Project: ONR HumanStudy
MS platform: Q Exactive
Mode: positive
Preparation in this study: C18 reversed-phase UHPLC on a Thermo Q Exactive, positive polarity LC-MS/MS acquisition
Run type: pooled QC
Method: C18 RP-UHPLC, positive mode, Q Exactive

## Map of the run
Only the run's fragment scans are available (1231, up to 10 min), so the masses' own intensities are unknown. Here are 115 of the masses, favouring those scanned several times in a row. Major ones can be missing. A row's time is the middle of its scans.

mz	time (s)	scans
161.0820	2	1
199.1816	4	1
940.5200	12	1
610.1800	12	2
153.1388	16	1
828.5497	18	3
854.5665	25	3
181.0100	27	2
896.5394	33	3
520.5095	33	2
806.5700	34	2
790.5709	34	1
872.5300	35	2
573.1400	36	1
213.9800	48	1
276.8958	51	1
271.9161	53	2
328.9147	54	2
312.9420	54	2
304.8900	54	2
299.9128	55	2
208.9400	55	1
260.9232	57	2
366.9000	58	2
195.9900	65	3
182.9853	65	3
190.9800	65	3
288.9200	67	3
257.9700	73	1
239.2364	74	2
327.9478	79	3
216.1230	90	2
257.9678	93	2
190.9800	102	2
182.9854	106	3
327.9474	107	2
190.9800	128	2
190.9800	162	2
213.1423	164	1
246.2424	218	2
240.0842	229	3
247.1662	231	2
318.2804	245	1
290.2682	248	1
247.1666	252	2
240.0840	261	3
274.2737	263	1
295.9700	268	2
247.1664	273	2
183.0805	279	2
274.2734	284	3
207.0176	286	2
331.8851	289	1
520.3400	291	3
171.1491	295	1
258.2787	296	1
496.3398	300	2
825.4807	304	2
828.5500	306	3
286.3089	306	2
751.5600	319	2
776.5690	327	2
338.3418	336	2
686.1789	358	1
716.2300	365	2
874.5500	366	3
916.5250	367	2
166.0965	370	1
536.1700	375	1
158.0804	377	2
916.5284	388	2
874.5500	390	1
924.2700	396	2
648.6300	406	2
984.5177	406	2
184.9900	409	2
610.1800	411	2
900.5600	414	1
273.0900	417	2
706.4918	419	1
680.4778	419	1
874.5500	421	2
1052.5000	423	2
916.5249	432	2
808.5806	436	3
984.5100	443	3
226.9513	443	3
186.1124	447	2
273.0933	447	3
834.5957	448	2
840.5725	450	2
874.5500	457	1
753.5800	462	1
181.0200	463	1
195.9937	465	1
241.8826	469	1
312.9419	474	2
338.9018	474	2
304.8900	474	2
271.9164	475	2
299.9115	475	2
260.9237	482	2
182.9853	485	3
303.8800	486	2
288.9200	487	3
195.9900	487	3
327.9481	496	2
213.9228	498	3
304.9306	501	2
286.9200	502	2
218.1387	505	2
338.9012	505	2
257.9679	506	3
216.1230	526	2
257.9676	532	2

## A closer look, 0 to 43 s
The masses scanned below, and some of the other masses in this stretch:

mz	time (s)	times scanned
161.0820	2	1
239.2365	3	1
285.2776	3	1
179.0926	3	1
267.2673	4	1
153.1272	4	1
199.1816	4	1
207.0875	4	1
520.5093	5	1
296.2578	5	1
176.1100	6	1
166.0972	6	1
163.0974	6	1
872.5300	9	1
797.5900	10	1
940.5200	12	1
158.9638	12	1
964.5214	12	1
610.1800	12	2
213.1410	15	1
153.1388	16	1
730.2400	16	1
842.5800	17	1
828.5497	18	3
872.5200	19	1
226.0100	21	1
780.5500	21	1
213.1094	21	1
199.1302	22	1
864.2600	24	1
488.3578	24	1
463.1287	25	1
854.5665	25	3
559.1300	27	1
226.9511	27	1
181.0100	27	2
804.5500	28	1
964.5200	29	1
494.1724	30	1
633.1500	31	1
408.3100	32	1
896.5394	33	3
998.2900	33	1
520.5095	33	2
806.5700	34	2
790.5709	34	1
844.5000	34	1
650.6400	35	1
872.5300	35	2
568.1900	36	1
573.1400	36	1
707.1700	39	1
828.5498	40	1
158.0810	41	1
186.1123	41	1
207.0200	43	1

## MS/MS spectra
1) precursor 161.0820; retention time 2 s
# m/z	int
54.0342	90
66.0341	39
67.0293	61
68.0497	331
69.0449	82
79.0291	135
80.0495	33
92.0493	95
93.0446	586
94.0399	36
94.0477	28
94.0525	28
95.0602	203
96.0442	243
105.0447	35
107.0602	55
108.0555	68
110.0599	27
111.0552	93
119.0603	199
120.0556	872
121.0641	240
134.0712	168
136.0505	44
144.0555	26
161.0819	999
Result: The ion is C8H9N4+. Estimated probability 1.00.
Peaks: 54.0342 = C3H4N+; 66.0341 = C4H4N+; 67.0293 = C3H3N2+; 68.0497 = C4H6N+; 69.0449 = C3H5N2+; 79.0291 = C4H3N2+; 92.0493 = C6H6N+; 93.0446 = C5H5N2+; 94.0399 = C4H4N3+; 95.0602 = C5H7N2+; 107.0602 = C6H7N2+; 108.0555 = C5H6N3+; 119.0603 = C7H7N2+; 120.0556 = C6H6N3+; 134.0712 = C7H8N3+; 161.0819 = C8H9N4+ (precursor)

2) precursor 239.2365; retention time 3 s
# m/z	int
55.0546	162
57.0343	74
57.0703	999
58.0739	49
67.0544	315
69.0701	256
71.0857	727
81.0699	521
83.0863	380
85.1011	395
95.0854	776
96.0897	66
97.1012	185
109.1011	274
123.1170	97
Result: The ion is C16H31O+. Estimated probability 1.00. Likely class: Fatty Acyls.
Peaks: 55.0546 = C4H7+; 57.0343 = C3H5O+; 57.0703 = C4H9+; 67.0544 = C5H7+; 69.0701 = C5H9+; 71.0857 = C5H11+; 81.0699 = C6H9+; 83.0863 = C6H11+; 85.1011 = C6H13+; 95.0854 = C7H11+; 97.1012 = C7H13+; 109.1011 = C8H13+; 123.1170 = C9H15+

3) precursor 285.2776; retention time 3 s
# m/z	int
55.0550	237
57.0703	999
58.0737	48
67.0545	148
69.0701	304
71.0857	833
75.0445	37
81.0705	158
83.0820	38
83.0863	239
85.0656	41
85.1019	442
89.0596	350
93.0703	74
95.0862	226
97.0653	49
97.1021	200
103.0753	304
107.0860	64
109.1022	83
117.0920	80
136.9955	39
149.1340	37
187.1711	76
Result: [M+H]+ of C18H36O2; a weak lead is stearic acid, CCCCCCCCCCCCCCCCCC(=O)O or something close to it. Estimated probability 0.52. Likely class: Fatty Acyls.
Peaks: 55.0550 = C4H7+; 57.0703 = C4H9+; 67.0545 = C5H7+; 69.0701 = C5H9+; 71.0857 = C5H11+; 81.0705 = C6H9+; 83.0863 = C6H11+; 85.0656 = C5H9O+; 85.1019 = C6H13+; 93.0703 = C7H9+; 95.0862 = C7H11+; 97.0653 = C6H9O+; 97.1021 = C7H13+; 103.0753 = C5H11O2+; 107.0860 = C8H11+; 109.1022 = C8H13+; 117.0920 = C6H13O2+

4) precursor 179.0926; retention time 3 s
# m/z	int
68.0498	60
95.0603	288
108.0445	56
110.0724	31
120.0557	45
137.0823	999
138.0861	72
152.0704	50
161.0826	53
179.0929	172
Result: The ion is C8H11N4O+. Estimated probability 1.00.
Peaks: 68.0498 = C4H6N+; 95.0603 = C5H7N2+; 108.0445 = C6H6NO+; 120.0557 = C6H6N3+; 137.0823 = C6H9N4+; 161.0826 = C8H9N4+; 179.0929 = C8H11N4O+ (precursor)

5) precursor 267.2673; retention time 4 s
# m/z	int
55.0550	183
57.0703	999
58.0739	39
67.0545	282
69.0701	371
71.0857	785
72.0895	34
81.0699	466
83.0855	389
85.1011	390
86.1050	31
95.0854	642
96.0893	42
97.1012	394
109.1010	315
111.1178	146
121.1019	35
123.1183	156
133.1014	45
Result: Comes out with scan 3, and the two masses fit one molecule, C18H36O2, as [M+H]+ there and [M+H-H2O]+ here. That would make the ion C18H35O+.
Peaks: 55.0550 = C4H7+; 57.0703 = C4H9+; 67.0545 = C5H7+; 69.0701 = C5H9+; 71.0857 = C5H11+; 81.0699 = C6H9+; 83.0855 = C6H11+; 85.1011 = C6H13+; 95.0854 = C7H11+; 97.1012 = C7H13+; 109.1010 = C8H13+; 111.1178 = C8H15+

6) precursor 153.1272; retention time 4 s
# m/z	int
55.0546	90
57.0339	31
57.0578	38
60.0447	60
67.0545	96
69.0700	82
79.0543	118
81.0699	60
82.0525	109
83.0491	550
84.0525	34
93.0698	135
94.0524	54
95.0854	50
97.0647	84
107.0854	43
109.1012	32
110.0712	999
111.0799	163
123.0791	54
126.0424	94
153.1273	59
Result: The ion is C10H17O+. Estimated probability 1.00.
Peaks: 55.0546 = C4H7+; 67.0545 = C5H7+; 69.0700 = C5H9+; 79.0543 = C6H7+; 81.0699 = C6H9+; 83.0491 = C5H7O+; 93.0698 = C7H9+; 95.0854 = C7H11+; 97.0647 = C6H9O+; 107.0854 = C8H11+; 111.0799 = C7H11O+; 123.0791 = C8H11O+; 153.1273 = C10H17O+ (precursor)

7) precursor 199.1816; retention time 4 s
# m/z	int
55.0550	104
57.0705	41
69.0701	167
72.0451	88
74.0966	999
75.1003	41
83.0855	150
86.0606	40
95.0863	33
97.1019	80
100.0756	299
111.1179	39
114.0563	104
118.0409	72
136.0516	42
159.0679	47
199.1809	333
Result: C11H23N2O+; most likely C11H22N2O as [M+H]+. No structure assigned. Estimated probability 0.93.
Structure candidates for C11H22N2O [M+H]+, most likely first: 3-cyclohexyl-1,1-diethylurea, CCN(CC)C(=O)NC1CCCCC1 (0.20); something else (0.80)
Peaks: 55.0550 = C4H7+; 57.0705 = C4H9+; 69.0701 = C5H9+; 72.0451 = C3H6NO+; 74.0966 = C4H12N+; 83.0855 = C6H11+; 86.0606 = C4H8NO+; 97.1019 = C7H13+; 100.0756 = C5H10NO+; 199.1809 = C11H23N2O+ (precursor)

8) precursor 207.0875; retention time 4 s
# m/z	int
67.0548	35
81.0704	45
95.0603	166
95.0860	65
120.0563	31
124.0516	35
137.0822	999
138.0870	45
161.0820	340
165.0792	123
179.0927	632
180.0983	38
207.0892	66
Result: The ion is C9H11N4O2+. Estimated probability 0.99.
Peaks: 81.0704 = C6H9+; 95.0603 = C5H7N2+; 95.0860 = C7H11+; 137.0822 = C6H9N4+; 161.0820 = C8H9N4+; 179.0927 = C8H11N4O+; 207.0892 = C9H11N4O2+ (precursor)

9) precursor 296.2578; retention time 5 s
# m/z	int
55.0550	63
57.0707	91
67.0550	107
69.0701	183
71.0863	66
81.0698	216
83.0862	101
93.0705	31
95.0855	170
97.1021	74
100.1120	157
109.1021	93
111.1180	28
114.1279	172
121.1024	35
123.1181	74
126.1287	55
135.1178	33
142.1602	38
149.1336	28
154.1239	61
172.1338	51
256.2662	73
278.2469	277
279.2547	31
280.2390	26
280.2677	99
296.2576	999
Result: The ion is C18H34NO2+. Estimated probability 0.95.
Peaks: 55.0550 = C4H7+; 57.0707 = C4H9+; 67.0550 = C5H7+; 69.0701 = C5H9+; 71.0863 = C5H11+; 81.0698 = C6H9+; 83.0862 = C6H11+; 93.0705 = C7H9+; 95.0855 = C7H11+; 97.1021 = C7H13+; 100.1120 = C6H14N+; 109.1021 = C8H13+; 111.1180 = C8H15+; 114.1279 = C7H16N+; 121.1024 = C9H13+; 123.1181 = C9H15+; 126.1287 = C8H16N+; 135.1178 = C10H15+; 142.1602 = C9H20N+; 149.1336 = C11H17+; 154.1239 = C9H16NO+; 172.1338 = C9H18NO2+; 278.2469 = C18H32NO+; 296.2576 = C18H34NO2+ (precursor)

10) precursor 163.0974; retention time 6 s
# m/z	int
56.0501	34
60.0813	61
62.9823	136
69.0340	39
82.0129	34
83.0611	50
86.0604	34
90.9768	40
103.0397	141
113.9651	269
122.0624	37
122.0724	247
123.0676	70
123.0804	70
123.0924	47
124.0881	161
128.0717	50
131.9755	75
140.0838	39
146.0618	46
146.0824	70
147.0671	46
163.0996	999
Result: No formula scored well. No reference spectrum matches.

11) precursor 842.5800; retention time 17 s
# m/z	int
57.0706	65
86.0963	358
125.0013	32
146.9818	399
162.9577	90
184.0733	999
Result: A weak lead: PC 38:4;O2, C46H84NO10P, [M+H]+. Estimated probability 0.56.
Peaks: 57.0706 = C4H9+; 86.0963 = C5H12N+; 184.0733 = C5H15NO4P+

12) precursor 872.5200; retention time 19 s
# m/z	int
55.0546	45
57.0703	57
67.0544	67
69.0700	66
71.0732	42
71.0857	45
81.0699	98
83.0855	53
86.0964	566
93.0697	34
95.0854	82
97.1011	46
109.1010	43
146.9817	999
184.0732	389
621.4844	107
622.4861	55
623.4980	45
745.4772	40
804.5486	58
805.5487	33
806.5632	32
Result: No formula scored well. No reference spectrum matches.

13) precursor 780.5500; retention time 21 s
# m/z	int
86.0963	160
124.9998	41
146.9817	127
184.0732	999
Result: C44H79NO8P+; most likely C44H78NO8P as [M+H]+. No structure assigned. Estimated probability 0.99. Likely class: Glycerophospholipids.
Peaks: 86.0963 = C5H12N+; 124.9998 = C2H6O4P+; 184.0732 = C5H15NO4P+

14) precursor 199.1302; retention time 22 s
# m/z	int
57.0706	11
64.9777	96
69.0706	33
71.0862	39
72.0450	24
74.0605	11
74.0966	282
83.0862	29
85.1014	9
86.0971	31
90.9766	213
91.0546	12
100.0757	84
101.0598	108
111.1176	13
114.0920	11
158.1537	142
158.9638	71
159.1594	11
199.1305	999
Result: No formula scored well. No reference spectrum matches.

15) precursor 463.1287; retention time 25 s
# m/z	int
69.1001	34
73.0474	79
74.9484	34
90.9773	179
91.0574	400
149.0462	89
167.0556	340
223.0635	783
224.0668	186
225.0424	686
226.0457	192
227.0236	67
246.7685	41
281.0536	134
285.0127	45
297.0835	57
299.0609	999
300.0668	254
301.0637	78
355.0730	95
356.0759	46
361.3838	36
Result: No formula scored well. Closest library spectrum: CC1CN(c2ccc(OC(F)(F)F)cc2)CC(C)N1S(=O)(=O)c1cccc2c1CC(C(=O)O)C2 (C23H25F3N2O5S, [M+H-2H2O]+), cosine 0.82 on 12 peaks; too weak to name it.

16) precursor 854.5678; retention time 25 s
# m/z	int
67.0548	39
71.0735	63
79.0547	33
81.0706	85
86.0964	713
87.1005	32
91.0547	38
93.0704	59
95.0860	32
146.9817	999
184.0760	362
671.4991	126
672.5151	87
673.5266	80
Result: A weak lead: PC 40:7, C48H82NO8P, [M+Na]+. Estimated probability 0.59.
Peaks: 81.0706 = C6H9+; 86.0964 = C5H12N+; 93.0704 = C7H9+; 146.9817 = C2H5NaO4P+; 184.0760 = C12H10NO+

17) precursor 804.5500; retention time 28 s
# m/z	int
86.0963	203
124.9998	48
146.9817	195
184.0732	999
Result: Lipid PC 38:7 (C46H78NO8P, [M+H]+); chains and positions are not fixed. Estimated probability 0.92.
Peaks: 86.0963 = C5H12N+; 124.9998 = C2H6O4P+; 184.0732 = C5H15NO4P+

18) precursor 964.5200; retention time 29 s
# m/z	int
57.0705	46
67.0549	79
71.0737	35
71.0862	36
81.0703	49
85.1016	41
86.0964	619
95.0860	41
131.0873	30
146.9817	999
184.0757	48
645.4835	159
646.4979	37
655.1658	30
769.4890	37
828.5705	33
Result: No formula scored well. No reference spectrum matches.

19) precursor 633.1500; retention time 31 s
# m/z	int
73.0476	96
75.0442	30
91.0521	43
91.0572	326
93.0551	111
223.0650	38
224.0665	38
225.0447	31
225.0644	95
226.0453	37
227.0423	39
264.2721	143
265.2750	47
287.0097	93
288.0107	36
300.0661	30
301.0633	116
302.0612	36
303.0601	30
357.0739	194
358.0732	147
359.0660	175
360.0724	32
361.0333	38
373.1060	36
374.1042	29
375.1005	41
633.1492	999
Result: No formula scored well. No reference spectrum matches.

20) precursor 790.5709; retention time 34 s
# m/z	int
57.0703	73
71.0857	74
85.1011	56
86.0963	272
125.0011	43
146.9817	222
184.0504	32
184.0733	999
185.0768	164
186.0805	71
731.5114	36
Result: Ion formula probably C44H82NNaO7P+. Estimated probability 0.56. Likely class: Glycerophospholipids.
Peaks: 57.0703 = C4H9+; 71.0857 = C5H11+; 85.1011 = C6H13+; 86.0963 = C5H12N+; 146.9817 = C2H5NaO4P+

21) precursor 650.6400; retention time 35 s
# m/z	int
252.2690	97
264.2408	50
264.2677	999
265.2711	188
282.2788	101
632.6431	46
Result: A weak lead: Cer 42:1;O2, C42H83NO3, [M+H]+. Estimated probability 0.59.
Peaks: 252.2690 = C17H34N+; 264.2677 = C18H34N+; 282.2788 = C18H36NO+

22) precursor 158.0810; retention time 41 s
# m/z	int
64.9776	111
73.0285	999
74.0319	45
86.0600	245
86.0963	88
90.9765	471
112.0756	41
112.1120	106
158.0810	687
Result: The ion is C7H12NO3+. Estimated probability 0.97.
Peaks: 73.0285 = C3H5O2+; 86.0600 = C4H8NO+; 86.0963 = C5H12N+; 112.0756 = C6H10NO+; 158.0810 = C7H12NO3+ (precursor)

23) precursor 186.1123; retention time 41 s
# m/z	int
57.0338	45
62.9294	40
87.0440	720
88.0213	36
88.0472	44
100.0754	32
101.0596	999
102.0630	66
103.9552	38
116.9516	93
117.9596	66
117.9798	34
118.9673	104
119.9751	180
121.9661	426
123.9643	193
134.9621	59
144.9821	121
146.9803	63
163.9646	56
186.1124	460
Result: Ion formula probably C9H16NO3+. Estimated probability 0.63.
Peaks: 57.0338 = C3H5O+; 87.0440 = C4H7O2+; 101.0596 = C5H9O2+; 186.1124 = C9H16NO3+ (precursor)

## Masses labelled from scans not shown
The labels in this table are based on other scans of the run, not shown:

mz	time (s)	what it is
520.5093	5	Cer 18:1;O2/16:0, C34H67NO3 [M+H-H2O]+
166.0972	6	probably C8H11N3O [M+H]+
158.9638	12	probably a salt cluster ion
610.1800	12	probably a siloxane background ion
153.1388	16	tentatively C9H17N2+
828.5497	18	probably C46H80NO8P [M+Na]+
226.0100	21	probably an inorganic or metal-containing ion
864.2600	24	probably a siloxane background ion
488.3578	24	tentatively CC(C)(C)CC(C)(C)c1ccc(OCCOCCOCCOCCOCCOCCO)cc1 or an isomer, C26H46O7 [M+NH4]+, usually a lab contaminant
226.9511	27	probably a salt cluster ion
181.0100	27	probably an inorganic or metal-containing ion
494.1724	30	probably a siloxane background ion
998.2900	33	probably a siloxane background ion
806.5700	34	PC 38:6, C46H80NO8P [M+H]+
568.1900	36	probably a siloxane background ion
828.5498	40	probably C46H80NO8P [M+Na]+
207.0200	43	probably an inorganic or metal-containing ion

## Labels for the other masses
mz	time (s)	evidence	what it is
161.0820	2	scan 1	C8H9N4+
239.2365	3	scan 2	C16H31O+
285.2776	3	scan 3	tentatively stearic acid or an isomer, C18H36O2 [M+H]+
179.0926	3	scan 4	C8H11N4O+
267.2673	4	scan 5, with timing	probably [M+H-H2O]+ of the molecule that gives 285.2776 (tentatively stearic acid or an isomer)
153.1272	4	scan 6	C10H17O+
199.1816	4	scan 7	probably C11H22N2O [M+H]+
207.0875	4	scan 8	C9H11N4O2+
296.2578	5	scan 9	C18H34NO2+
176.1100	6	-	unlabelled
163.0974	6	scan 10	unlabelled
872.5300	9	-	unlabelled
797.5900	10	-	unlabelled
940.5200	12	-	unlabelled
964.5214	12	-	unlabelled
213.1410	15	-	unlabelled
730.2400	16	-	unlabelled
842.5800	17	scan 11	tentatively PC 38:4;O2, C46H84NO10P [M+H]+
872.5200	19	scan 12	unlabelled
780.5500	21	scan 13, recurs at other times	probably C44H78NO8P [M+H]+ (perhaps background, or a peak's tail)
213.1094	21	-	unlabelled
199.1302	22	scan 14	unlabelled
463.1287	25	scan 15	unlabelled
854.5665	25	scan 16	tentatively PC 40:7, C48H82NO8P [M+Na]+
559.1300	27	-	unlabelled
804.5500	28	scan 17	PC 38:7, C46H78NO8P [M+H]+
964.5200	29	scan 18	unlabelled
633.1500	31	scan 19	unlabelled
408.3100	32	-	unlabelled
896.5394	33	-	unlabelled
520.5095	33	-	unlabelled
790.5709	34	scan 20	tentatively C44H82NNaO7P+
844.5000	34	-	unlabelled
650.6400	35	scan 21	tentatively Cer 42:1;O2, C42H83NO3 [M+H]+
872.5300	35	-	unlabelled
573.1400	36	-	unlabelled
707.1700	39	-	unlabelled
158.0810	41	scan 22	C7H12NO3+
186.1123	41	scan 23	tentatively C9H16NO3+

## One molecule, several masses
- At 3 s, 2 masses probably come from one molecule, tentatively stearic acid or an isomer (C18H36O2): 285.2776 [M+H]+ and 267.2673 [M+H-H2O]+.